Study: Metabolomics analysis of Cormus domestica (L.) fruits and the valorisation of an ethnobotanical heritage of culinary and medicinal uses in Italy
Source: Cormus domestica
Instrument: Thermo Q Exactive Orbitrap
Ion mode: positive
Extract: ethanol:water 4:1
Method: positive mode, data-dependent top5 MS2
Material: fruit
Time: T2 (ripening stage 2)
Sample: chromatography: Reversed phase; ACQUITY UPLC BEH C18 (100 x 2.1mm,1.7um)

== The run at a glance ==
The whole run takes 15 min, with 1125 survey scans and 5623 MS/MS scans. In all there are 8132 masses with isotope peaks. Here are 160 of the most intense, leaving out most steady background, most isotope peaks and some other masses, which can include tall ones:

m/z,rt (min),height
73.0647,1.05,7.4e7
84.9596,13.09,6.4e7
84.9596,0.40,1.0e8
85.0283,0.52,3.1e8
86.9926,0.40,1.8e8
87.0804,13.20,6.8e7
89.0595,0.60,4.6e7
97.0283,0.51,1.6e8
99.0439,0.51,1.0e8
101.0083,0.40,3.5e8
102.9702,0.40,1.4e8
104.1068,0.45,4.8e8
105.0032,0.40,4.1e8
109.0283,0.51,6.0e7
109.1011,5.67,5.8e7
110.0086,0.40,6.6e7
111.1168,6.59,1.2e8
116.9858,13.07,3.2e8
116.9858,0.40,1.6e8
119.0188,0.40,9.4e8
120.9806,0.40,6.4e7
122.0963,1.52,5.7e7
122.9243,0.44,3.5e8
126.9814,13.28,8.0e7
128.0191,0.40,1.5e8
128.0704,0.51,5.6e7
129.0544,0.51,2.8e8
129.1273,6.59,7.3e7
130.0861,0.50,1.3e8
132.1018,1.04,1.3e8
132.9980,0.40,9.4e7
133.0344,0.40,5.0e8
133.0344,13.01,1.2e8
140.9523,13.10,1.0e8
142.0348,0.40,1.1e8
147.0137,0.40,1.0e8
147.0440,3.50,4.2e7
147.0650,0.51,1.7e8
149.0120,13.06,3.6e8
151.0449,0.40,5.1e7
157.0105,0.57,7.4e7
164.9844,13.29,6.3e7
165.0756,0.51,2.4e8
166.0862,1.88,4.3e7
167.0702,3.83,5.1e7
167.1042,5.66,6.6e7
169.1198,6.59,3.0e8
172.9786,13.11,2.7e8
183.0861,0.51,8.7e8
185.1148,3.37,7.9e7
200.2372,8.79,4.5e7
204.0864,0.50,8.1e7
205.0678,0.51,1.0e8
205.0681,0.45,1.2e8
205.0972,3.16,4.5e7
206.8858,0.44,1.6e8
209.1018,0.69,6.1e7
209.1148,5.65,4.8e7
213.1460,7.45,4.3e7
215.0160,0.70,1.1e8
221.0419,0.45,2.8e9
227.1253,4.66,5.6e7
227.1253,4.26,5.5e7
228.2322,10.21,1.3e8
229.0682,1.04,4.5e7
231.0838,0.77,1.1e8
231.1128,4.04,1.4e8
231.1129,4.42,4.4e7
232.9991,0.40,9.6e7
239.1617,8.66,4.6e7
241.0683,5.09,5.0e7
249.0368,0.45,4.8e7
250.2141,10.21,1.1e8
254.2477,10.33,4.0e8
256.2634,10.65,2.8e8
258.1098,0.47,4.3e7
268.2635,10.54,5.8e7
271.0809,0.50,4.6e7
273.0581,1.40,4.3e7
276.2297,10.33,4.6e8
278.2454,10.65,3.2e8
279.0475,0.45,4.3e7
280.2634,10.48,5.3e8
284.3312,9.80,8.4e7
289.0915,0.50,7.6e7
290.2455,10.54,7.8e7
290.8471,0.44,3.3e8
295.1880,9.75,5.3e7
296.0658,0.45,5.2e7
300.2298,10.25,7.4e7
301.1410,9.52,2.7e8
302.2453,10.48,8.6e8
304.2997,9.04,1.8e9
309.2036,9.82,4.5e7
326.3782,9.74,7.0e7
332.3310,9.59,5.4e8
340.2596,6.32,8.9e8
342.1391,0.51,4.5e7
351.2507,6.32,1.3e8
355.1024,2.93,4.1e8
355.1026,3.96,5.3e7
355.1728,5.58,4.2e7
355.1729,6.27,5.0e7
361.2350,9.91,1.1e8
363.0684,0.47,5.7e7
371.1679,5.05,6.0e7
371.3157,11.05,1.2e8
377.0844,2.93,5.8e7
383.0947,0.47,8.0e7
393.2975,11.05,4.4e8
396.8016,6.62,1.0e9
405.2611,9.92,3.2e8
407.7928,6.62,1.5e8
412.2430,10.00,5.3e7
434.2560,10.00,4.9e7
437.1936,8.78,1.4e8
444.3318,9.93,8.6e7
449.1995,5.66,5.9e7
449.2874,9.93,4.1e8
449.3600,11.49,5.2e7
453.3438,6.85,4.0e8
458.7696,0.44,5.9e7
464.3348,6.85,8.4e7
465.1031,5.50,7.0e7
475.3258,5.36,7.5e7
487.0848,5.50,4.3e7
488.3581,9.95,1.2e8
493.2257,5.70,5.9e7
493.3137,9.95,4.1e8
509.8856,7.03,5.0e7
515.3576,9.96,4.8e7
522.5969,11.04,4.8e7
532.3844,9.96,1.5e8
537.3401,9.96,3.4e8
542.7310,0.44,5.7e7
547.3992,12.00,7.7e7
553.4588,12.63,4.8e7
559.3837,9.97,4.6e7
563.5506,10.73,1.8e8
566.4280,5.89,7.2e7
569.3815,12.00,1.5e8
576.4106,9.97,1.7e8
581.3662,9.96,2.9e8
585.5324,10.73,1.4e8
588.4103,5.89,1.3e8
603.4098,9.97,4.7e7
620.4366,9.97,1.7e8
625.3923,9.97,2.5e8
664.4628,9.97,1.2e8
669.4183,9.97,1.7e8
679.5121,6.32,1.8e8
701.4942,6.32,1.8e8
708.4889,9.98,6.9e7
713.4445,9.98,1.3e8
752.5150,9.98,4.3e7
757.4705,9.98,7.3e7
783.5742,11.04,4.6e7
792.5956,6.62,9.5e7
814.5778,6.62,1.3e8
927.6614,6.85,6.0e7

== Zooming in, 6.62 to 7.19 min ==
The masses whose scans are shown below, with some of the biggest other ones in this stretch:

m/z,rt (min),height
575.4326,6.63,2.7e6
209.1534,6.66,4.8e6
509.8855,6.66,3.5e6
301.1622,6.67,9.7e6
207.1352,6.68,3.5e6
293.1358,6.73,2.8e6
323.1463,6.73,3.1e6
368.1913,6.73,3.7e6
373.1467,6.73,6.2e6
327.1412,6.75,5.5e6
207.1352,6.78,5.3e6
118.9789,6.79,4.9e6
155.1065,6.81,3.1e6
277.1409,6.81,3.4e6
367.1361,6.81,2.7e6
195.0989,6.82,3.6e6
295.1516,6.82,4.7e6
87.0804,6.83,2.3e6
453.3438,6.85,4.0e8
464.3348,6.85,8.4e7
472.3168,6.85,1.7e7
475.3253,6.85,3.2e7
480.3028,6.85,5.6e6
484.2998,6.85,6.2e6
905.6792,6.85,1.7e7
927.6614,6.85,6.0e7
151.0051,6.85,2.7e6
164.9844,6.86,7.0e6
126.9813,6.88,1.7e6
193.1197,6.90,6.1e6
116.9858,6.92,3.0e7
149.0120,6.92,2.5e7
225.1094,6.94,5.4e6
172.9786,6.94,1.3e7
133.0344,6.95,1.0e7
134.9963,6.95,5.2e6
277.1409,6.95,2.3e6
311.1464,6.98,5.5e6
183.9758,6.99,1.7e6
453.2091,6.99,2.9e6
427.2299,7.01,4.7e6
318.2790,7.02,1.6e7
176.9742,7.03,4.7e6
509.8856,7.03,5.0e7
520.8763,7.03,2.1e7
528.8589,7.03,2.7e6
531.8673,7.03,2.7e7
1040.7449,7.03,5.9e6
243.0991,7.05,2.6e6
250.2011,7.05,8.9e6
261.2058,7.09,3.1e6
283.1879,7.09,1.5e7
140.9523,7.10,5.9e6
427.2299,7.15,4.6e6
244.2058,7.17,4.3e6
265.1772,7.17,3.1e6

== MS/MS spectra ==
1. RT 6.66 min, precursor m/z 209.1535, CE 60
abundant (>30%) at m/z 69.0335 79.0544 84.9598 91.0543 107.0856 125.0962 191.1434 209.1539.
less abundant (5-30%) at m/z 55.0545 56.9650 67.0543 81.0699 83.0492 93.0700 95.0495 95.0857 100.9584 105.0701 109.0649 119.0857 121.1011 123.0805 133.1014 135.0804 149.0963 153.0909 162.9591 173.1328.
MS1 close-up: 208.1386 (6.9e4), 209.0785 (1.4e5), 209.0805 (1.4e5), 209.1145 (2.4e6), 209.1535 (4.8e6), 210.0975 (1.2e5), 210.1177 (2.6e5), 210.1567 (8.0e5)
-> C13H21O2+; most likely C13H20O2 as [M+H]+. No structure assigned.
Fragment ions: 55.0545: C4H7+; 67.0543: C5H7+; 69.0335: C4H5O+; 79.0544: C6H7+; 81.0699: C6H9+; 83.0492: C5H7O+; 91.0543: C7H7+; 93.0700: C7H9+; 95.0495: C6H7O+; 95.0857: C7H11+; 105.0701: C8H9+; 107.0856: C8H11+; 109.0649: C7H9O+; 119.0857: C9H11+ loss of C4H10O2; 121.1011: C9H13+ loss of C4H8O2; 123.0805: C8H11O+ loss of C5H10O; 125.0962: C8H13O+ loss of C5H8O; 133.1014: C10H13+ loss of C3H8O2; 135.0804: C9H11O+ loss of C4H10O; 149.0963: C10H13O+ loss of C3H8O; 153.0909: C9H13O2+ loss of C4H8; 173.1328: C13H17+ loss of 2 H2O; 191.1434: C13H19O+ loss of H2O; 209.1539: C13H21O2+ (precursor)

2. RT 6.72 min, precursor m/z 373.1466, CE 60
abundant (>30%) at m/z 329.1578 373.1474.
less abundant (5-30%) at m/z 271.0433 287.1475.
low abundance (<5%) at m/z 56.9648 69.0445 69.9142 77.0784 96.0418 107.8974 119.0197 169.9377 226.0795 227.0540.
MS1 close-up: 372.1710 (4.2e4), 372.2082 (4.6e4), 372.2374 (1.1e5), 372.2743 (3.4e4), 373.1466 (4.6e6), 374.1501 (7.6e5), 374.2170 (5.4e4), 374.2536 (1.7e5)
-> C15H26NaO9+; most likely C15H26O9 as [M+Na]+. No structure assigned. Class: Fatty Acyls. Another ion of the same compound would help confirm this.
Fragment ions: 271.0433: C9H12NaO8+; 287.1475: C12H24NaO6+ loss of C3H2O3; 329.1578: C14H26NaO7+ loss of CO2; 373.1474: C15H26NaO9+ (precursor)

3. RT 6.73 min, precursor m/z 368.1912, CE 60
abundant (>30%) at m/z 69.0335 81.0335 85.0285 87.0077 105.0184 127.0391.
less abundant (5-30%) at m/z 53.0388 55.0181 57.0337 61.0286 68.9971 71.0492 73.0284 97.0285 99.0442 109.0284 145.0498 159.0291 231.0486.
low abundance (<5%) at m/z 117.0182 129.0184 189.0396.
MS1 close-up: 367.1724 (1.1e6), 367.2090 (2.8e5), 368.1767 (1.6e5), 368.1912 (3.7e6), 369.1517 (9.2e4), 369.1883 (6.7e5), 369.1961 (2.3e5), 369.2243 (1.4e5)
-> Appears at about the same time as scan 2, and the two masses fit one molecule, C15H26O9, as [M+Na]+ there and [M+NH4]+ here. So this ion is probably C15H30NO9+.
Fragment ions: 53.0388: C4H5+; 55.0181: C3H3O+; 57.0337: C3H5O+; 61.0286: C2H5O2+; 68.9971: C3HO2+; 69.0335: C4H5O+; 71.0492: C4H7O+; 73.0284: C3H5O2+; 81.0335: C5H5O+; 85.0285: C4H5O2+; 87.0077: C3H3O3+; 97.0285: C5H5O2+; 99.0442: C5H7O2+; 105.0184: C3H5O4+; 109.0284: C6H5O2+; 127.0391: C6H7O3+; 145.0498: C6H9O4+; 159.0291: C6H7O5+
Chance of each structure for C15H26O9 [M+NH4]+: CCCCCCOC1OC(COC(=O)CC(=O)O)C(O)C(O)C1O (in silico), p=18%; other, p=82%

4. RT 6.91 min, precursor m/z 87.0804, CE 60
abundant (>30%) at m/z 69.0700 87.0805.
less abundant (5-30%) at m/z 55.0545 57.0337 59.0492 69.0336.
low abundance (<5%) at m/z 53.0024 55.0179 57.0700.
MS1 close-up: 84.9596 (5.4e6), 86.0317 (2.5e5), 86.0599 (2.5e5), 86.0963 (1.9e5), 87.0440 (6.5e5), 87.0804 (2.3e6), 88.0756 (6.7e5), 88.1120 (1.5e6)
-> C5H11O+; most likely C5H10O as [M+H]+. No structure assigned. This scan alone may not settle the call.
Fragment ions: 55.0545: C4H7+ loss of CH4O; 57.0337: C3H5O+ loss of C2H6; 57.0700: C4H9+ loss of CH2O; 59.0492: C3H7O+ loss of C2H4; 69.0700: C5H9+ loss of H2O; 87.0805: C5H11O+ (precursor)
Chance of each structure for C5H10O [M+H]+: Cyclopentanol, OC1CCCC1, p=23%; 2-Methyltetrahydrofuran, CC1CCCO1, p=5%; Isoprenol, C=C(C)CCO, p=4%; Tetrahydropyran, C1CCOCC1, p=3%; other, p=65%

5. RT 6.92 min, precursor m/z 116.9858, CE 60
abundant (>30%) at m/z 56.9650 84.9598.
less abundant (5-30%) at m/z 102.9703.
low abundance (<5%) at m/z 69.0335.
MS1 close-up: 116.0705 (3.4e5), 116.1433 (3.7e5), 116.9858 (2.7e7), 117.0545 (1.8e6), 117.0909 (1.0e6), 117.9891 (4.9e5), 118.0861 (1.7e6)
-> Likely inorganic or metal-containing ion.

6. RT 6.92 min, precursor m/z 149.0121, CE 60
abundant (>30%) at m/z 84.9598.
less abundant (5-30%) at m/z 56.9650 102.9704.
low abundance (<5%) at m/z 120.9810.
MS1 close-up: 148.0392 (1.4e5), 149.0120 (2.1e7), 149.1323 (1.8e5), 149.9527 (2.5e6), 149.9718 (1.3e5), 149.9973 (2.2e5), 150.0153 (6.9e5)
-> Probably not a sample metabolite as such: calcium adduct ion, CaC3H9O4+.

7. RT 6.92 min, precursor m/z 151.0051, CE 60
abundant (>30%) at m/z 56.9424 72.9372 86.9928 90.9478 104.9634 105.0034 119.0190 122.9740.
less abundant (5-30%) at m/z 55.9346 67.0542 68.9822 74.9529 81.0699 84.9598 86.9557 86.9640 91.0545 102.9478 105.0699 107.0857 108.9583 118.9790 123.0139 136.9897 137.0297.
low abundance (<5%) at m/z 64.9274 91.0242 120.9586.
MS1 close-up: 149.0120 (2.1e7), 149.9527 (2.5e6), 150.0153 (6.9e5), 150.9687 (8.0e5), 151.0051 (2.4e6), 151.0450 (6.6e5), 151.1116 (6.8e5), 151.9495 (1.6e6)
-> Likely inorganic or metal-containing ion. The spectrum may be mixed.

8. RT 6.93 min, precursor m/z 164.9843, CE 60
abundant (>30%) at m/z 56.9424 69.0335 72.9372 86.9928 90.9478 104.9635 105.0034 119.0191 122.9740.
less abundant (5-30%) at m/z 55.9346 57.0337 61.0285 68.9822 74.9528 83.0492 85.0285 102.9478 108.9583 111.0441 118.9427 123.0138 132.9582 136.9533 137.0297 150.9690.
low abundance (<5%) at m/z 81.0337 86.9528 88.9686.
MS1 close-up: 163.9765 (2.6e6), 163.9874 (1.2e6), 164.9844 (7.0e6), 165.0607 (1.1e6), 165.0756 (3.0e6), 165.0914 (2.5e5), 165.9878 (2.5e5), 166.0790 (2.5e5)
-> Likely inorganic or metal-containing ion.

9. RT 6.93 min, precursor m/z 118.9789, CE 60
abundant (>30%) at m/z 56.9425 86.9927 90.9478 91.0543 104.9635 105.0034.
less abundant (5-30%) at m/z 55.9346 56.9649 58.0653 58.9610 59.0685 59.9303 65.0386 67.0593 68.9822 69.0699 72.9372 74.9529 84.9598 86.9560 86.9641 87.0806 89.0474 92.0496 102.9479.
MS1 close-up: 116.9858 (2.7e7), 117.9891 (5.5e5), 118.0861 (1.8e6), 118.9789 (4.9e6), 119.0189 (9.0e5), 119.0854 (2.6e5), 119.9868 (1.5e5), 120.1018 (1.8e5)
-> Mass differences fit C2H4 to 90.9478, C2H6O to 72.9372.

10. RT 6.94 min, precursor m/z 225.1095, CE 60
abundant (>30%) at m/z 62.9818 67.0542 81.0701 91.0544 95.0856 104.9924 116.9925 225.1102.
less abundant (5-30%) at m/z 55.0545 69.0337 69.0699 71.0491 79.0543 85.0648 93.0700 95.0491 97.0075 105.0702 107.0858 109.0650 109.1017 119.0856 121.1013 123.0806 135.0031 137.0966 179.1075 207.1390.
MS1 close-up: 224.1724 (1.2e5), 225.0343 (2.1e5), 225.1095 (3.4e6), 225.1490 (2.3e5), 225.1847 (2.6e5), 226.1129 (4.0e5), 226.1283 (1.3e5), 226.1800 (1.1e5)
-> Tentative composition C10H18NaO4+.
Fragment ions: 55.0545: C4H7+; 67.0542: C5H7+; 69.0337: C4H5O+; 69.0699: C5H9+; 71.0491: C4H7O+; 79.0543: C6H7+; 81.0701: C6H9+; 85.0648: C5H9O+; 91.0544: C7H7+; 93.0700: C7H9+; 95.0491: C6H7O+; 95.0856: C7H11+; 105.0702: C8H9+; 107.0858: C8H11+; 109.0650: C7H9O+; 109.1017: C8H13+; 119.0856: C9H11+; 121.1013: C9H13+; 123.0806: C8H11O+; 137.0966: C9H13O+; 225.1102: C10H18NaO4+ (precursor)
Chance of each structure for C10H18O4 [M+Na]+: Sebacic acid, O=C(O)CCCCCCCCC(=O)O, p=11%; other, p=89%

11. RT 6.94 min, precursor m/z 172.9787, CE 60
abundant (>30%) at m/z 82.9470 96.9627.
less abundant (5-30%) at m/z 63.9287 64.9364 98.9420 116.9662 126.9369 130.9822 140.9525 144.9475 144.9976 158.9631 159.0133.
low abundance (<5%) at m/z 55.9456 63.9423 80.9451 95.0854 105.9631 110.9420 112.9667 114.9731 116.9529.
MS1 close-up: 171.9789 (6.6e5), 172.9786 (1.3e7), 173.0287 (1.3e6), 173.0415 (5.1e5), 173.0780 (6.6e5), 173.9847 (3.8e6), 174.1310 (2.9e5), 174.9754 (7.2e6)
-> Likely inorganic or metal-containing ion.

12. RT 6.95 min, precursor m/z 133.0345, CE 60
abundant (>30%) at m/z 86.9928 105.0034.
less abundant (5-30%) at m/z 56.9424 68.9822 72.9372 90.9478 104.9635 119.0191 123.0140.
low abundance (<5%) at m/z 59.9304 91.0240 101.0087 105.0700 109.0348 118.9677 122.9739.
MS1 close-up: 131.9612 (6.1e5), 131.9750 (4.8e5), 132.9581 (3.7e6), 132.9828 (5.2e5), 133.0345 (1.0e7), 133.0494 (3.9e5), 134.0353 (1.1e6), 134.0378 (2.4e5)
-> Probably not a sample metabolite as such: magnesium adduct ion, MgC3H9O4+.

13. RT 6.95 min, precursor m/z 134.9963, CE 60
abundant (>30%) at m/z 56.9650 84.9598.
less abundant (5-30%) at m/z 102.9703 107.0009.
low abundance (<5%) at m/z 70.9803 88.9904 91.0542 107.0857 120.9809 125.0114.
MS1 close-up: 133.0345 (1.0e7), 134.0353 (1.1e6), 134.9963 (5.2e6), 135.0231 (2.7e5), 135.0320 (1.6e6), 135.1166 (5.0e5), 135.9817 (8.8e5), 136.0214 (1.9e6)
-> Probably not a sample metabolite as such: calcium adduct ion, CaC2H7O4+.

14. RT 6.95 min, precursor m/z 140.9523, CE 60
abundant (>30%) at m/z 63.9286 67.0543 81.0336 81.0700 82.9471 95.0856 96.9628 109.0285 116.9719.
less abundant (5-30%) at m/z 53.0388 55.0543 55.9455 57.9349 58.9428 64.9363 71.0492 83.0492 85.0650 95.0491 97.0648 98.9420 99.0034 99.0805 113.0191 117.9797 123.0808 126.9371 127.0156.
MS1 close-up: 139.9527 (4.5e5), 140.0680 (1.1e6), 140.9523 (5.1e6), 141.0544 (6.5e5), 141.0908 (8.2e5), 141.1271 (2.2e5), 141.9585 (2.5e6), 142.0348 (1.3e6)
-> Mass differences fit C2H2O to 98.9420, CO2 to 96.9628.

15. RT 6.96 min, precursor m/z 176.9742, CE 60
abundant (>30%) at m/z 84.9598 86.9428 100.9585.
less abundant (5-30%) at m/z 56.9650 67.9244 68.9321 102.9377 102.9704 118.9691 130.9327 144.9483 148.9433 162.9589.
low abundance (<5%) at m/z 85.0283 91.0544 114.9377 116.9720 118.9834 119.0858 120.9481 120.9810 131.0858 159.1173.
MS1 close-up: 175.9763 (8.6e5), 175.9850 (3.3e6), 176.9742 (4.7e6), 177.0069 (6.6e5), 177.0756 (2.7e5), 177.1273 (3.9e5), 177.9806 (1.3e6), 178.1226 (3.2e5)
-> Likely inorganic or metal-containing ion.

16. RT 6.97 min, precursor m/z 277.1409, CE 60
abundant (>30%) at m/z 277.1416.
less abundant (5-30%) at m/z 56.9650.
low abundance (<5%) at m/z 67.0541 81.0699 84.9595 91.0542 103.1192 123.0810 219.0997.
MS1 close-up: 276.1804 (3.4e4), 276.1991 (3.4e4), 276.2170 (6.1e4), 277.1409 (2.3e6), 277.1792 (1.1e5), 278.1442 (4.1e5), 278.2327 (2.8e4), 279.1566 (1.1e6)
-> Tentative composition C14H22NaO4+. This scan alone may not settle the call.
Fragment ions: 67.0541: C5H7+; 81.0699: C6H9+; 91.0542: C7H7+; 123.0810: C8H11O+; 219.0997: C11H16NaO3+ loss of C3H6O; 277.1416: C14H22NaO4+ (precursor)

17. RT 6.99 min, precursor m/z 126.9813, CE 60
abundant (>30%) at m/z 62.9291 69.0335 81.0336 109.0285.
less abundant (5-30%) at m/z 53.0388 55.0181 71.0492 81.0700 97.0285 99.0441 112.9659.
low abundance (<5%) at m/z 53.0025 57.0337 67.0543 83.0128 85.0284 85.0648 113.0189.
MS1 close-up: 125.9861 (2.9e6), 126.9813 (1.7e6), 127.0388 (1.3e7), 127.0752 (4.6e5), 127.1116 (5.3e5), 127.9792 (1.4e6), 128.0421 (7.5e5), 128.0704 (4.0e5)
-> Probably not a sample metabolite as such: copper adduct ion, CuC2H8O2+. This scan alone may not settle the call. The spectrum may be mixed.

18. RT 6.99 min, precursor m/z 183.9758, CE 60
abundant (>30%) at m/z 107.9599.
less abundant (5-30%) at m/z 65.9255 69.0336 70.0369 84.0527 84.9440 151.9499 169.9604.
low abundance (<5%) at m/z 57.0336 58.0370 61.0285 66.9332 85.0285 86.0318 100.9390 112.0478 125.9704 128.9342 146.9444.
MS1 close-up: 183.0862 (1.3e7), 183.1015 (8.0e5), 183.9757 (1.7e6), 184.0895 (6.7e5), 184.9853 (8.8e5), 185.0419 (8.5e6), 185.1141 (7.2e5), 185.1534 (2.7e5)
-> Likely inorganic or metal-containing ion.

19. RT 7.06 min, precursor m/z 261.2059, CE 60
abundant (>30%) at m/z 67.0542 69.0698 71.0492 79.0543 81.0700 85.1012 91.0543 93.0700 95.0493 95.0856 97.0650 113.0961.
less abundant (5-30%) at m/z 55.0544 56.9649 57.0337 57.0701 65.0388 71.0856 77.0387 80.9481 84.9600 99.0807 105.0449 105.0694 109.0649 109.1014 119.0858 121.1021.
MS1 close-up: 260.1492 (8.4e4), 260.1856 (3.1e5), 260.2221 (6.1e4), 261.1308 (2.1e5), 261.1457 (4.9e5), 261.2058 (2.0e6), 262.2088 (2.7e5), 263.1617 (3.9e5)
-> The ion is C14H29O4+.
Fragment ions: 55.0544: C4H7+; 57.0337: C3H5O+; 57.0701: C4H9+; 65.0388: C5H5+; 67.0542: C5H7+; 69.0698: C5H9+; 71.0492: C4H7O+; 71.0856: C5H11+; 77.0387: C6H5+; 79.0543: C6H7+; 81.0700: C6H9+; 85.1012: C6H13+; 91.0543: C7H7+; 93.0700: C7H9+; 95.0493: C6H7O+; 95.0856: C7H11+; 97.0650: C6H9O+; 99.0807: C6H11O+; 105.0694: C8H9+; 109.0649: C7H9O+; 109.1014: C8H13+; 113.0961: C7H13O+; 119.0858: C9H11+; 121.1021: C9H13+

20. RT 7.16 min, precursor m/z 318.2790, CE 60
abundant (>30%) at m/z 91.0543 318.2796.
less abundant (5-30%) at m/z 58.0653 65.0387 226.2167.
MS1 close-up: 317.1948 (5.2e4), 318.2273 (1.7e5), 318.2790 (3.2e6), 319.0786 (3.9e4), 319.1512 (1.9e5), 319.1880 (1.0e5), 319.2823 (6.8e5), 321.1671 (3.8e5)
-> C21H36NO+; most likely C21H36NO as [M]+. No structure assigned. Class: Benzene and substituted derivatives.
Fragment ions: 58.0653: C3H8N+; 65.0387: C5H5+; 91.0543: C7H7+; 226.2167: C14H28NO+ loss of C7H8; 318.2796: C21H36NO+ (precursor)
Chance of each structure for C21H36NO [M]+: CC(=O)CCCCCCCCCC[N+](C)(C)Cc1ccccc1 (in silico), p=22%; other, p=78%

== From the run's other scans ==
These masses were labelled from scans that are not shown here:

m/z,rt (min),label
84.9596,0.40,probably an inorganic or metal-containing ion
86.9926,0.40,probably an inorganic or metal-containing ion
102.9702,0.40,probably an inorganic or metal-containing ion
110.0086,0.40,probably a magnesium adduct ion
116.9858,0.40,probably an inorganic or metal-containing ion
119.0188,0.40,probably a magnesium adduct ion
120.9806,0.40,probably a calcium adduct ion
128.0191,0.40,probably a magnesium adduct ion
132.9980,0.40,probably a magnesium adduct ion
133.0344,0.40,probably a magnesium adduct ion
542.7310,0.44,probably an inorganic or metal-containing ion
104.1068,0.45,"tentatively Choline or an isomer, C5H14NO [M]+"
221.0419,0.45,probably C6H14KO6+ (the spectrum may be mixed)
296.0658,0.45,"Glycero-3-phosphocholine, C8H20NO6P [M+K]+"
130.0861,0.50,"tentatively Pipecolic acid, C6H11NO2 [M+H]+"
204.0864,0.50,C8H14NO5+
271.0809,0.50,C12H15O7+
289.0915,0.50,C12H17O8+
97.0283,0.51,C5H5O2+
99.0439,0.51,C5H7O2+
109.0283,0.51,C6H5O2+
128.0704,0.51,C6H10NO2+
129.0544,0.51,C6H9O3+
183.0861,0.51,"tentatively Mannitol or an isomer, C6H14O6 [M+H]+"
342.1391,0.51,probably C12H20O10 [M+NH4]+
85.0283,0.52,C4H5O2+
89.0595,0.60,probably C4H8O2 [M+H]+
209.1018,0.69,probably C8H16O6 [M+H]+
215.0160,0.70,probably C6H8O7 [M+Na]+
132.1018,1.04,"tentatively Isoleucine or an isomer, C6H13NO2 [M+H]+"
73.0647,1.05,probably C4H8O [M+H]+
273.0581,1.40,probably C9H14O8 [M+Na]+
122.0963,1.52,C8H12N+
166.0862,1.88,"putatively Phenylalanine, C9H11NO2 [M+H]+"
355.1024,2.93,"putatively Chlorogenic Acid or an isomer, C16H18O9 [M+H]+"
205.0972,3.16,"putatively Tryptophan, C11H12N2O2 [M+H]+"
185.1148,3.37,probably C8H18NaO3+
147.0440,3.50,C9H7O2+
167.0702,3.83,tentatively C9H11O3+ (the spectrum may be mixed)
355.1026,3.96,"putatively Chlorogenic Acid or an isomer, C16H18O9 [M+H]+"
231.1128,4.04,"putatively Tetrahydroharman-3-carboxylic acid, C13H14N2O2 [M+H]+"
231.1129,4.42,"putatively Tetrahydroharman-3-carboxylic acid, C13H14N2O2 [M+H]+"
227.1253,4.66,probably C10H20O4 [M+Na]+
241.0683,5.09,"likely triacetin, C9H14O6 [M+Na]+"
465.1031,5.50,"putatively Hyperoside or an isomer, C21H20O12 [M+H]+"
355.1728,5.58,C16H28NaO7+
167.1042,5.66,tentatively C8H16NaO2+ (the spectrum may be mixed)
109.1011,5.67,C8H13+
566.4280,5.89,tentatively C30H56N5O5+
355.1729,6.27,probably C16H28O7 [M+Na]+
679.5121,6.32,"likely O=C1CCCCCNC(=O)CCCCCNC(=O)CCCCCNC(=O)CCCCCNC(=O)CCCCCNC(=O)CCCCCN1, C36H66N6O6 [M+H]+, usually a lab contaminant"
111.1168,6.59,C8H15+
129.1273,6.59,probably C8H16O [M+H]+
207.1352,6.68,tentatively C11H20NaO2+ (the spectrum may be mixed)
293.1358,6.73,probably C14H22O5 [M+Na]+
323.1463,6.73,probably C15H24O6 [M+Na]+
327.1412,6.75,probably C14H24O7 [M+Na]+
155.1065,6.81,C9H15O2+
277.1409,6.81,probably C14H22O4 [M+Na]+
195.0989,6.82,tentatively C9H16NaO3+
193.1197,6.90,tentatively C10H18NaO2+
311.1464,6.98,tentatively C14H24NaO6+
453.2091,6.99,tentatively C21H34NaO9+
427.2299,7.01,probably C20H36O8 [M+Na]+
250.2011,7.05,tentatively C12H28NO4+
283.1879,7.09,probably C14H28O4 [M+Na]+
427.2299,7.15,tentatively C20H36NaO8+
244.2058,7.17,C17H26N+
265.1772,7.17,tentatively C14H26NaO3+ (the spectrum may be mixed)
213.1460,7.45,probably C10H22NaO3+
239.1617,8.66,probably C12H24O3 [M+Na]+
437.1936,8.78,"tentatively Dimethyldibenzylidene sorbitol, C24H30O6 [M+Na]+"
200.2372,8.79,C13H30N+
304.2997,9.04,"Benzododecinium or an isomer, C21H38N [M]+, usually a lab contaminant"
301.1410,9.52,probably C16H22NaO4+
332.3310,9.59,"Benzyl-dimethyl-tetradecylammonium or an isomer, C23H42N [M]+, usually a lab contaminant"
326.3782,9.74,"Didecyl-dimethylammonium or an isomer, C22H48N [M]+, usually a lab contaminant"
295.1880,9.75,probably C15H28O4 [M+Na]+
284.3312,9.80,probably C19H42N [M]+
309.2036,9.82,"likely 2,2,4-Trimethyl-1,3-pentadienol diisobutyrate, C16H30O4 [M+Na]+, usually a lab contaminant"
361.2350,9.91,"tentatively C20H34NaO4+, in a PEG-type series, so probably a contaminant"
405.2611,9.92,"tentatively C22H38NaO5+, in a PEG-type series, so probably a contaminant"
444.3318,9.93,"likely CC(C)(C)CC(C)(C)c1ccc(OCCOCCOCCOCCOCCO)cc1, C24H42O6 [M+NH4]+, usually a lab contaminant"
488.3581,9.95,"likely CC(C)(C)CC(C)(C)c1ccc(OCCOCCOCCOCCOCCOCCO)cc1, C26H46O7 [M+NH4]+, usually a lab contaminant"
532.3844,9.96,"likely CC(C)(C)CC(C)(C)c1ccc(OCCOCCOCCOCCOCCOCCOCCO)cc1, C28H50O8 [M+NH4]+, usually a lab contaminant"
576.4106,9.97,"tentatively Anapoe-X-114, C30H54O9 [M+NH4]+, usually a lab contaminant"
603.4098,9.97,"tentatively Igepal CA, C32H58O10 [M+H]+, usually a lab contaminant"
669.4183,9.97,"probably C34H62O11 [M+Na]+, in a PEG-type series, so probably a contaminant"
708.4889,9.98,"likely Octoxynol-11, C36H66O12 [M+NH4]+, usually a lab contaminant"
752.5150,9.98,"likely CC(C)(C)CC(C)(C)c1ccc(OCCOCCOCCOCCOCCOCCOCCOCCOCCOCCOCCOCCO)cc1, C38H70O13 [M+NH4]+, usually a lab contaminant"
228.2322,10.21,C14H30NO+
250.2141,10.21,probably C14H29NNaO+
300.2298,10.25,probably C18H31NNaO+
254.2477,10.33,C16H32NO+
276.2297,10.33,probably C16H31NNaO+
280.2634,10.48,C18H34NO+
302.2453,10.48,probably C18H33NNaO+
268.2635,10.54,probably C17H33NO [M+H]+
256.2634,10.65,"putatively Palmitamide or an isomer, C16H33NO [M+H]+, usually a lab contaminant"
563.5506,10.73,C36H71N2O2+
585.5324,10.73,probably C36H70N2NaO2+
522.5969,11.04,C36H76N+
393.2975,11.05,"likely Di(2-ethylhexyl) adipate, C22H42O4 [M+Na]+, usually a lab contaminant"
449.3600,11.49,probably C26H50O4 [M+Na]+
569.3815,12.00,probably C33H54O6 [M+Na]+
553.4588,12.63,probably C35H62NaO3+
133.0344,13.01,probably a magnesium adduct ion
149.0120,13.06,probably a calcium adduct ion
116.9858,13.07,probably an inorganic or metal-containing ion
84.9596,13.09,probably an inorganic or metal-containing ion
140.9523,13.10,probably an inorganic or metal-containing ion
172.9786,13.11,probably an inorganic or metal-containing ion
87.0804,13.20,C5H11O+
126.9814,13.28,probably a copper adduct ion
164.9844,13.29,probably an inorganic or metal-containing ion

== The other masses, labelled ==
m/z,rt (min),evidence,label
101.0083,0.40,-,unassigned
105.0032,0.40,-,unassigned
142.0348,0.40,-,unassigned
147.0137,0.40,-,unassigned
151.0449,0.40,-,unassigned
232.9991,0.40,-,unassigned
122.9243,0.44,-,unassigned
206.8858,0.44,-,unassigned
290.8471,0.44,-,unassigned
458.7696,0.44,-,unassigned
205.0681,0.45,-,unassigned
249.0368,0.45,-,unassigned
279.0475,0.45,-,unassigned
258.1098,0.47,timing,probably [M+H]+ of the molecule that gives 296.0658 (Glycero-3-phosphocholine)
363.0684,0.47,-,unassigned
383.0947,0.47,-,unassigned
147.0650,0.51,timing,probably [M+H-2H2O]+ of the molecule that gives 183.0861 (tentatively Mannitol or an isomer)
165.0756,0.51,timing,probably [M+H-H2O]+ of the molecule that gives 183.0861 (tentatively Mannitol or an isomer)
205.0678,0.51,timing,probably [M+Na]+ of the molecule that gives 183.0861 (tentatively Mannitol or an isomer)
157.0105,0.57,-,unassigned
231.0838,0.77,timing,probably [M+Na]+ of the molecule that gives 209.1018 (C8H16O6)
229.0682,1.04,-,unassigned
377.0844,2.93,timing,probably [M+Na]+ of the molecule that gives 355.1024 (putatively Chlorogenic Acid or an isomer)
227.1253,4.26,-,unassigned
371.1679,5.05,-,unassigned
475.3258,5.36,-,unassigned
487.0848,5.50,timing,probably [M+Na]+ of the molecule that gives 465.1031 (putatively Hyperoside or an isomer)
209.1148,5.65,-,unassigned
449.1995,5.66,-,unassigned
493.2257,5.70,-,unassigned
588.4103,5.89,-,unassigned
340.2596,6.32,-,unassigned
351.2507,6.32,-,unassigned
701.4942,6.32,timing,"probably [M+Na]+ of the molecule that gives 679.5121 (C36H66N6O6), usually a lab contaminant"
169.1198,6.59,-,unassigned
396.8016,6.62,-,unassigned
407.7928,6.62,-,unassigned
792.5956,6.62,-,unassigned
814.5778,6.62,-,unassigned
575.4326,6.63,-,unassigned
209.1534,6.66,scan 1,probably C13H20O2 [M+H]+
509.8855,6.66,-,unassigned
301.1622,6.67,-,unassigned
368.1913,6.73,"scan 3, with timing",probably [M+NH4]+ of the molecule that gives 373.1467 (C15H26O9)
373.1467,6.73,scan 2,probably C15H26O9 [M+Na]+
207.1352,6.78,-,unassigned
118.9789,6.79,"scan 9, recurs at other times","unassigned (perhaps background, or a peak's tail)"
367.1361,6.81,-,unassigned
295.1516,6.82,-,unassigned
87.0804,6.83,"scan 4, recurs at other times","probably C5H10O [M+H]+ (perhaps background, or a peak's tail)"
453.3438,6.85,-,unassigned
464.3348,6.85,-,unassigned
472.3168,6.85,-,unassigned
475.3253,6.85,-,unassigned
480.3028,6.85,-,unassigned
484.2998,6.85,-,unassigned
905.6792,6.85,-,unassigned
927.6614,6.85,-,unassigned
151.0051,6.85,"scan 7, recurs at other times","probably an inorganic or metal-containing ion (perhaps background, or a peak's tail)"
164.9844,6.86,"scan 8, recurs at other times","probably an inorganic or metal-containing ion (perhaps background, or a peak's tail)"
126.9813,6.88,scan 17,probably a copper adduct ion
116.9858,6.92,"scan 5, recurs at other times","probably an inorganic or metal-containing ion (perhaps background, or a peak's tail)"
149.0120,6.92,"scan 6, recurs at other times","probably a calcium adduct ion (perhaps background, or a peak's tail)"
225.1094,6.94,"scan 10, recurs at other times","tentatively C10H18NaO4+ (perhaps background, or a peak's tail)"
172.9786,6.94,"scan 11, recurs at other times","probably an inorganic or metal-containing ion (perhaps background, or a peak's tail)"
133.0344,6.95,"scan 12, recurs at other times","probably a magnesium adduct ion (perhaps background, or a peak's tail)"
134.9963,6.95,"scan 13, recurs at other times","probably a calcium adduct ion (perhaps background, or a peak's tail)"
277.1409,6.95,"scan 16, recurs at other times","tentatively C14H22NaO4+ (perhaps background, or a peak's tail)"
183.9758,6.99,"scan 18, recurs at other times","probably an inorganic or metal-containing ion (perhaps background, or a peak's tail)"
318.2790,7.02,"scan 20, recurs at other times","probably C21H36NO [M]+ (perhaps background, or a peak's tail)"
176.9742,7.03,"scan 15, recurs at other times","probably an inorganic or metal-containing ion (perhaps background, or a peak's tail)"
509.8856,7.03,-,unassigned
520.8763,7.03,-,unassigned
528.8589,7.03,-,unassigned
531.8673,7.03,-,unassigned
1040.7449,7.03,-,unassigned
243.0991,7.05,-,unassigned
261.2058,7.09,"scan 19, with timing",probably [M+H]+ of the molecule that gives 283.1879 (C14H28O4)
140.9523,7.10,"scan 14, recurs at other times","unassigned (perhaps background, or a peak's tail)"
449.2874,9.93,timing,"probably [M+Na]+ of the molecule that gives 444.3318 (likely CC(C)(C)CC(C)(C)c1ccc(OCCOCCOCCOCCOCCO)cc1), usually a lab contaminant"
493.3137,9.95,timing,"probably [M+Na]+ of the molecule that gives 488.3581 (C26H46O7), usually a lab contaminant"
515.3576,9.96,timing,"probably [M+H]+ of the molecule that gives 532.3844 (C28H50O8), usually a lab contaminant"
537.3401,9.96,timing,"probably [M+Na]+ of the molecule that gives 532.3844 (C28H50O8), usually a lab contaminant"
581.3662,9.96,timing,"probably [M+Na]+ of the molecule that gives 576.4106 (tentatively Anapoe-X-114), usually a lab contaminant"
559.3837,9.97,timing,"probably [M+H]+ of the molecule that gives 576.4106 (tentatively Anapoe-X-114), usually a lab contaminant"
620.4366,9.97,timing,"probably [M+NH4]+ of the molecule that gives 603.4098 (tentatively Igepal CA), usually a lab contaminant"
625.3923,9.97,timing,"probably [M+Na]+ of the molecule that gives 603.4098 (tentatively Igepal CA), usually a lab contaminant"
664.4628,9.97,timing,"probably [M+NH4]+ of the molecule that gives 669.4183 (C34H62O11), in a PEG-type series, so probably a contaminant"
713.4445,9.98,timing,"probably [M+Na]+ of the molecule that gives 708.4889 (likely Octoxynol-11), usually a lab contaminant"
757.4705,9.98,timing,"probably [M+Na]+ of the molecule that gives 752.5150 (C38H70O13), usually a lab contaminant"
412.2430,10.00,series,"likely an ethoxylated polymer, in a series 44.026 Da apart in neutral mass"
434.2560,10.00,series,"likely an ethoxylated polymer, in a series 44.026 Da apart in neutral mass"
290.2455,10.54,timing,probably [M+Na]+ of the molecule that gives 268.2635 (C17H33NO)
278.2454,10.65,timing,"probably [M+Na]+ of the molecule that gives 256.2634 (putatively Palmitamide or an isomer), usually a lab contaminant"
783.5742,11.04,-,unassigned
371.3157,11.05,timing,"probably [M+H]+ of the molecule that gives 393.2975 (likely Di(2-ethylhexyl) adipate), usually a lab contaminant"
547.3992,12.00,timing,probably [M+H]+ of the molecule that gives 569.3815 (C33H54O6)

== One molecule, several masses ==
- At 0.45 min, 2 masses probably come from one molecule, Glycero-3-phosphocholine (C8H20NO6P): 296.0658 [M+K]+ and 258.1098 [M+H]+.
- At 0.51 min, 4 masses probably come from one molecule, tentatively Mannitol or an isomer (C6H14O6): 183.0861 [M+H]+, 205.0678 [M+Na]+, 165.0756 [M+H-H2O]+ and 147.0650 [M+H-2H2O]+.
- At 0.69 min, 2 masses probably come from one molecule, C8H16O6: 209.1018 [M+H]+ and 231.0838 [M+Na]+.
- At 2.93 min, 2 masses probably come from one molecule, putatively Chlorogenic Acid or an isomer (C16H18O9): 355.1024 [M+H]+ and 377.0844 [M+Na]+.
- At 5.50 min, 2 masses probably come from one molecule, putatively Hyperoside or an isomer (C21H20O12): 465.1031 [M+H]+ and 487.0848 [M+Na]+.
- At 6.32 min, 2 masses probably come from one molecule, likely O=C1CCCCCNC(=O)CCCCCNC(=O)CCCCCNC(=O)CCCCCNC(=O)CCCCCNC(=O)CCCCCN1 (C36H66N6O6), usually a lab contaminant: 679.5121 [M+H]+ and 701.4942 [M+Na]+.
- At 6.73 min, 2 masses probably come from one molecule, C15H26O9: 373.1467 [M+Na]+ and 368.1913 [M+NH4]+.
- At 7.09 min, 2 masses probably come from one molecule, C14H28O4: 283.1879 [M+Na]+ and 261.2058 [M+H]+.
- At 9.93 min, 2 masses probably come from one molecule, likely CC(C)(C)CC(C)(C)c1ccc(OCCOCCOCCOCCOCCO)cc1 (C24H42O6), usually a lab contaminant: 444.3318 [M+NH4]+ and 449.2874 [M+Na]+.
- At 9.95 min, 2 masses probably come from one molecule, likely CC(C)(C)CC(C)(C)c1ccc(OCCOCCOCCOCCOCCOCCO)cc1 (C26H46O7), usually a lab contaminant: 488.3581 [M+NH4]+ and 493.3137 [M+Na]+.
- At 9.96 min, 3 masses probably come from one molecule, likely CC(C)(C)CC(C)(C)c1ccc(OCCOCCOCCOCCOCCOCCOCCO)cc1 (C28H50O8), usually a lab contaminant: 532.3844 [M+NH4]+, 515.3576 [M+H]+ and 537.3401 [M+Na]+.
- At 9.97 min, 3 masses probably come from one molecule, tentatively Anapoe-X-114 (C30H54O9), usually a lab contaminant: 576.4106 [M+NH4]+, 559.3837 [M+H]+ and 581.3662 [M+Na]+.
- At 9.97 min, 3 masses probably come from one molecule, tentatively Igepal CA (C32H58O10), usually a lab contaminant: 603.4098 [M+H]+, 625.3923 [M+Na]+ and 620.4366 [M+NH4]+.
- At 9.97 min, 2 masses probably come from one molecule, C34H62O11, in a PEG-type series, so probably a contaminant: 669.4183 [M+Na]+ and 664.4628 [M+NH4]+.
- At 9.98 min, 2 masses probably come from one molecule, likely Octoxynol-11 (C36H66O12), usually a lab contaminant: 708.4889 [M+NH4]+ and 713.4445 [M+Na]+.
- At 9.98 min, 2 masses probably come from one molecule, likely CC(C)(C)CC(C)(C)c1ccc(OCCOCCOCCOCCOCCOCCOCCOCCOCCOCCOCCOCCO)cc1 (C38H70O13), usually a lab contaminant: 752.5150 [M+NH4]+ and 757.4705 [M+Na]+.
- At 10.54 min, 2 masses probably come from one molecule, C17H33NO: 268.2635 [M+H]+ and 290.2455 [M+Na]+.
- At 10.65 min, 2 masses probably come from one molecule, putatively Palmitamide or an isomer (C16H33NO), usually a lab contaminant: 256.2634 [M+H]+ and 278.2454 [M+Na]+.
- At 11.05 min, 2 masses probably come from one molecule, likely Di(2-ethylhexyl) adipate (C22H42O4), usually a lab contaminant: 393.2975 [M+Na]+ and 371.3157 [M+H]+.
- At 12.00 min, 2 masses probably come from one molecule, C33H54O6: 569.3815 [M+Na]+ and 547.3992 [M+H]+.